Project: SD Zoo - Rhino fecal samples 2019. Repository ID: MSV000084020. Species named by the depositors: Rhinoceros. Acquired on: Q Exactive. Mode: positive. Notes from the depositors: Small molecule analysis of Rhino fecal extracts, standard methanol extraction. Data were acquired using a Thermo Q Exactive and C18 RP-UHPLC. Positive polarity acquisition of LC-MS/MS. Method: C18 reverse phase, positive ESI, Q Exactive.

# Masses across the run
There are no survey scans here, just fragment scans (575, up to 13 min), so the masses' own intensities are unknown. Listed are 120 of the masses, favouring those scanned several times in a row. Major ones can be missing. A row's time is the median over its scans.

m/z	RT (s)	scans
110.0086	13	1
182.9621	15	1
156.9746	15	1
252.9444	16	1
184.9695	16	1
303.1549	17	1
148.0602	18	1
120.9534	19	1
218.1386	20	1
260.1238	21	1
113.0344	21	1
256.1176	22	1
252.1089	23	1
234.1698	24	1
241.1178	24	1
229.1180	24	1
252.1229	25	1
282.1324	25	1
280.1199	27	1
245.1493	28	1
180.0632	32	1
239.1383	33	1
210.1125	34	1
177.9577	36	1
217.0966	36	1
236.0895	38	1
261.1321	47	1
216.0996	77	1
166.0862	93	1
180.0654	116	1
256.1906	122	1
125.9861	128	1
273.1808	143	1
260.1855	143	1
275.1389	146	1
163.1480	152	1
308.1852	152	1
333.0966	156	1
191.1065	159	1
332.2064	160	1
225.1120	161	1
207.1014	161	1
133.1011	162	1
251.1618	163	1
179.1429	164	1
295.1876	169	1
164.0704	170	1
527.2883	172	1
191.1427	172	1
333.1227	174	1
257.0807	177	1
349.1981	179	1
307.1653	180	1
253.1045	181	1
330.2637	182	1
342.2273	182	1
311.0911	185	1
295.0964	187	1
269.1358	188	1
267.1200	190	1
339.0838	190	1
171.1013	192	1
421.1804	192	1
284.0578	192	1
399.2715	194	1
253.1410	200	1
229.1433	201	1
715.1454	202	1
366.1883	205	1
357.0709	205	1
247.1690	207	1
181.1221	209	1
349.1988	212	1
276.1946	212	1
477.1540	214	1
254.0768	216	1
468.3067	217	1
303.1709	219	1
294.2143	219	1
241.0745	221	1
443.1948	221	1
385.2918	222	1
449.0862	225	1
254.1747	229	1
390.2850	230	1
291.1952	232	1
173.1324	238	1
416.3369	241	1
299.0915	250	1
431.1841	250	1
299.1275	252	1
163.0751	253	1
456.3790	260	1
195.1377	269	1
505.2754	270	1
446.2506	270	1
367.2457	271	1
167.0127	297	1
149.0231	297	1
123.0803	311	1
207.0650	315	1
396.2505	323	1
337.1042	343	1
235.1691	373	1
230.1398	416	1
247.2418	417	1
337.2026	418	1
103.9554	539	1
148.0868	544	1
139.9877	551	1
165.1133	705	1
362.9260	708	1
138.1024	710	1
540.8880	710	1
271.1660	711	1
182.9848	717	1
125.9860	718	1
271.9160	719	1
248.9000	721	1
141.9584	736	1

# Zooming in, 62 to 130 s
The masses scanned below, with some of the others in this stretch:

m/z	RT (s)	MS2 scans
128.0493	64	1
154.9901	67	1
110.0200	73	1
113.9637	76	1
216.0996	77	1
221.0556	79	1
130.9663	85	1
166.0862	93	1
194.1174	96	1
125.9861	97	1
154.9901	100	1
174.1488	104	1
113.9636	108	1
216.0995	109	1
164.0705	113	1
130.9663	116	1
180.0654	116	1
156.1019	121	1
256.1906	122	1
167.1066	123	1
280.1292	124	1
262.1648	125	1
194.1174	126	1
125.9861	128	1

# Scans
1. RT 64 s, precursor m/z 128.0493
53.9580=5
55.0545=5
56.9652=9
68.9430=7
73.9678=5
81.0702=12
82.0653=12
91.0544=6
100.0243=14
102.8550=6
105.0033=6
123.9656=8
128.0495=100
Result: Ion formula probably C9H6N+. This ion alone may not settle the call.

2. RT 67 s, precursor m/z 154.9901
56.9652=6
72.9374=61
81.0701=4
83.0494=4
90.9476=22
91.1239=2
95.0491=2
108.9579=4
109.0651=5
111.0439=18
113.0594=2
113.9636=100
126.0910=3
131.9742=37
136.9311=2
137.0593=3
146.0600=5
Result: Reads as inorganic or metal-containing ion. Confidence 0.80.

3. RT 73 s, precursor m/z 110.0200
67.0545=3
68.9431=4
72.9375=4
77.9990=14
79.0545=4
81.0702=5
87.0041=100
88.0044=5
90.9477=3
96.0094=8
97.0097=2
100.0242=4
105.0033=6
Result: Reads as inorganic or metal-containing ion. A better scan would help confirm this. Confidence 0.89.

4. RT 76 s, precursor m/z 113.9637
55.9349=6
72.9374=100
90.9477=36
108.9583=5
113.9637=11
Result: Reads as inorganic or metal-containing ion. Confidence 0.80.

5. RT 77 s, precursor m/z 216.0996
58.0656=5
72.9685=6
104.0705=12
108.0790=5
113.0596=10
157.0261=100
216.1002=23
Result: C11H15NNaO2+; most likely C11H15NO2 as [M+Na]+. No structure assigned. A better scan would help confirm this. Confidence 0.72.
Peak assignments: 216.1002 = C11H15NNaO2+ precursor; 157.0261 = C8H6NaO2+ (loss of C3H9N); 113.0596 = C6H9O2+; 108.0790 = C5H11NNa+; 104.0705 = C4H10NO2+; 58.0656 = C3H8N+

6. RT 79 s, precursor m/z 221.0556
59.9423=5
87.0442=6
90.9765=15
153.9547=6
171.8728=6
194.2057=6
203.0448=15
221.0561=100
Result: Ion formula probably C10H9N2O4+. A better scan would help confirm this.

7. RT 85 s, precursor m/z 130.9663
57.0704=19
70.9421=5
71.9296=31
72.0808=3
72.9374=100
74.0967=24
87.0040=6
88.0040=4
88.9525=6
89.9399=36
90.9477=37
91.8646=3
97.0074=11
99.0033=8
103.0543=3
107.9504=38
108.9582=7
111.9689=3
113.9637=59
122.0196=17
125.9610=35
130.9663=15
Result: Reads as inorganic or metal-containing ion. Confidence 0.80.

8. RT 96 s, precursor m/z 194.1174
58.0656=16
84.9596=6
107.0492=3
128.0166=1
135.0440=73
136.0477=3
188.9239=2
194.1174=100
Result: [M]+ of C11H16NO2; best candidate, uncertain: (4-carboxyphenyl)methyl-trimethylazanium, C[N+](C)(C)Cc1ccc(C(=O)O)cc1. Confidence 0.57.
Ranked candidates for C11H16NO2 [M]+: 0.57 (4-carboxyphenyl)methyl-trimethylazanium, C[N+](C)(C)Cc1ccc(C(=O)O)cc1; 0.06 (3-carboxyphenyl)methyl-trimethylazanium, C[N+](C)(C)Cc1cccc(C(=O)O)c1; 0.37 other
Peak assignments: 194.1174 = C11H16NO2+ precursor; 135.0440 = C8H7O2+ (loss of C3H9N); 107.0492 = C7H7O+ (loss of C4H9NO); 58.0656 = C3H8N+

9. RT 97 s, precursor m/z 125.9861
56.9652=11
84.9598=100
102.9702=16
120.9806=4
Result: Likely calcium adduct ion: CaC3H4NO2+. Confidence 0.65.

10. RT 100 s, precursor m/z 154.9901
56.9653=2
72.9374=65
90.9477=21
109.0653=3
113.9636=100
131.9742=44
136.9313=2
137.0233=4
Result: Reads as inorganic or metal-containing ion. Confidence 0.80.

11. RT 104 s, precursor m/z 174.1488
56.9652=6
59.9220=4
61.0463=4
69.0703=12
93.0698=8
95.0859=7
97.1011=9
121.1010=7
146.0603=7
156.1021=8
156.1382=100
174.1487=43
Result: [M+H]+ of C9H19NO2; best candidate, uncertain: 9-aminononanoic acid, NCCCCCCCCC(=O)O. Confidence 0.65.
Ranked candidates for C9H19NO2 [M+H]+: 0.65 9-aminononanoic acid, NCCCCCCCCC(=O)O; 0.35 other
Peak assignments: 174.1487 = C9H20NO2+ precursor; 156.1382 = C9H18NO+ (loss of H2O); 121.1010 = C9H13+ (loss of 2 H2O + NH3); 97.1011 = C7H13+ (loss of C2H7NO2); 95.0859 = C7H11+; 93.0698 = C7H9+; 69.0703 = C5H9+

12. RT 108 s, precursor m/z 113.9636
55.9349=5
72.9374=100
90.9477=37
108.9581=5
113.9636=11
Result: Reads as inorganic or metal-containing ion. Confidence 0.80.

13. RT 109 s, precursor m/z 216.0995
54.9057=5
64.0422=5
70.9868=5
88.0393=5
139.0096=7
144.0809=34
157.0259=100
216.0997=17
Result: Ion formula probably C11H15NNaO2+. Confidence 0.74.
Peak assignments: 216.0997 = C11H15NNaO2+ precursor; 157.0259 = C8H6NaO2+ (loss of C3H9N); 144.0809 = C10H10N+; 88.0393 = C3H6NO2+

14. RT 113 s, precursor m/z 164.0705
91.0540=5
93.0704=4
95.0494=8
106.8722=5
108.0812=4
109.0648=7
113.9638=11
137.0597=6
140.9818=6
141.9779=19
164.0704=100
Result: Ion formula probably C9H10NO2+.

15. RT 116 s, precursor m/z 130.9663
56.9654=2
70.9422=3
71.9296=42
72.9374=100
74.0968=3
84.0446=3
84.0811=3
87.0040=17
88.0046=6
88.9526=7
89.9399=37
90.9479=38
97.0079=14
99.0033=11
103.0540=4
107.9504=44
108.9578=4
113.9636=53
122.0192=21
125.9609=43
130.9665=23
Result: Reads as inorganic or metal-containing ion. Confidence 0.80.

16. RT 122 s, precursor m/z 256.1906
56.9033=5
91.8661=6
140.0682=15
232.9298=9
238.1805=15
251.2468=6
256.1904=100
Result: Ion formula probably C14H26NO3+. A better scan would help confirm this.

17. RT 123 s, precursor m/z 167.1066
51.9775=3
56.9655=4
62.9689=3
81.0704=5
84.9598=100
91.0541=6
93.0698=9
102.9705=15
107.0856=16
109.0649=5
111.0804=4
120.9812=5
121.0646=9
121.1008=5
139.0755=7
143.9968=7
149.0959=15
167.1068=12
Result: The ion is C10H15O2+. Some main peaks are unassigned, so the spectrum may be mixed.

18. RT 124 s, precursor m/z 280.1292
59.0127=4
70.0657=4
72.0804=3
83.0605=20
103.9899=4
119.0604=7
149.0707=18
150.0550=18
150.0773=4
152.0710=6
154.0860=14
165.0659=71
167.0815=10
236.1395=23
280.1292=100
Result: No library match. Tentative formulas, best first: C13H18N3O4+ 0.81. If right, neutral C13H17N3O4, [M+H]+. Under C13H18N3O4+: peaks explained: 236.1395 C12H18N3O2+, 167.0815 C8H11N2O2+, 165.0659 C8H9N2O2+, 154.0860 C8H12NO2+, 152.0710 C8H10NO2+, 150.0550 C8H8NO2+, 149.0707 C8H9N2O+, 119.0604 C7H7N2+, 83.0605 C4H7N2+, 72.0804 C4H10N+, 70.0657 C4H8N+, 59.0127 C2H3O2+. Losses from the precursor: CO2 to 236.1395.

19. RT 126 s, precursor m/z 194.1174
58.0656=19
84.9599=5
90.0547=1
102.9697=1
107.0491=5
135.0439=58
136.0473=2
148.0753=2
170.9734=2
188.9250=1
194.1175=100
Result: [M]+ of C11H16NO2; best candidate, uncertain: (4-carboxyphenyl)methyl-trimethylazanium, C[N+](C)(C)Cc1ccc(C(=O)O)cc1. Confidence 0.57.
Ranked candidates for C11H16NO2 [M]+: 0.57 (4-carboxyphenyl)methyl-trimethylazanium, C[N+](C)(C)Cc1ccc(C(=O)O)cc1; 0.06 (3-carboxyphenyl)methyl-trimethylazanium, C[N+](C)(C)Cc1cccc(C(=O)O)c1; 0.37 other
Peak assignments: 194.1175 = C11H16NO2+ precursor; 135.0439 = C8H7O2+ (loss of C3H9N); 107.0491 = C7H7O+ (loss of C4H9NO); 58.0656 = C3H8N+

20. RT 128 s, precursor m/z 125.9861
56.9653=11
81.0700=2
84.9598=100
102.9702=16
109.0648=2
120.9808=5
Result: Likely calcium adduct ion: CaC3H4NO2+. Confidence 0.65.

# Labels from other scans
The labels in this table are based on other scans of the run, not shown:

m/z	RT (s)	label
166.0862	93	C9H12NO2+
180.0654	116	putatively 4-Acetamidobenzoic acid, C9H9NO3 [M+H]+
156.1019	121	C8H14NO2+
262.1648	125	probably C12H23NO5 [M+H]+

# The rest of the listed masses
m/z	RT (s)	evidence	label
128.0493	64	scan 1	tentatively C9H6N+
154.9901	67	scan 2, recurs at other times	probably an inorganic or metal-containing ion (perhaps background, or a peak's tail)
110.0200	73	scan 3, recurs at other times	probably an inorganic or metal-containing ion (perhaps background, or a peak's tail)
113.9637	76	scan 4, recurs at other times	probably an inorganic or metal-containing ion (perhaps background, or a peak's tail)
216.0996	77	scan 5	probably C11H15NO2 [M+Na]+
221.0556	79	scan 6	tentatively C10H9N2O4+
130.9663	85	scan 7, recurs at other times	probably an inorganic or metal-containing ion (perhaps background, or a peak's tail)
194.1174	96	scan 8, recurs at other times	tentatively (4-carboxyphenyl)methyl-trimethylazanium, C11H16NO2 [M]+, usually a lab contaminant (perhaps background, or a peak's tail)
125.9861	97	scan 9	probably a calcium adduct ion
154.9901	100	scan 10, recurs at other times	probably an inorganic or metal-containing ion (perhaps background, or a peak's tail)
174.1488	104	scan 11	tentatively 9-aminononanoic acid, C9H19NO2 [M+H]+
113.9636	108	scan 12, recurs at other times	probably an inorganic or metal-containing ion (perhaps background, or a peak's tail)
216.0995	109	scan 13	tentatively C11H15NNaO2+
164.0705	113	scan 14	tentatively C9H10NO2+
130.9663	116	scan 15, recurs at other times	probably an inorganic or metal-containing ion (perhaps background, or a peak's tail)
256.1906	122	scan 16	tentatively C14H26NO3+
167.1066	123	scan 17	probably C10H15O2+ (the spectrum may be mixed)
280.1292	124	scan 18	not assigned
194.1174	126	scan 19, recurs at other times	tentatively (4-carboxyphenyl)methyl-trimethylazanium, C11H16NO2 [M]+, usually a lab contaminant (perhaps background, or a peak's tail)
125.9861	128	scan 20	probably a calcium adduct ion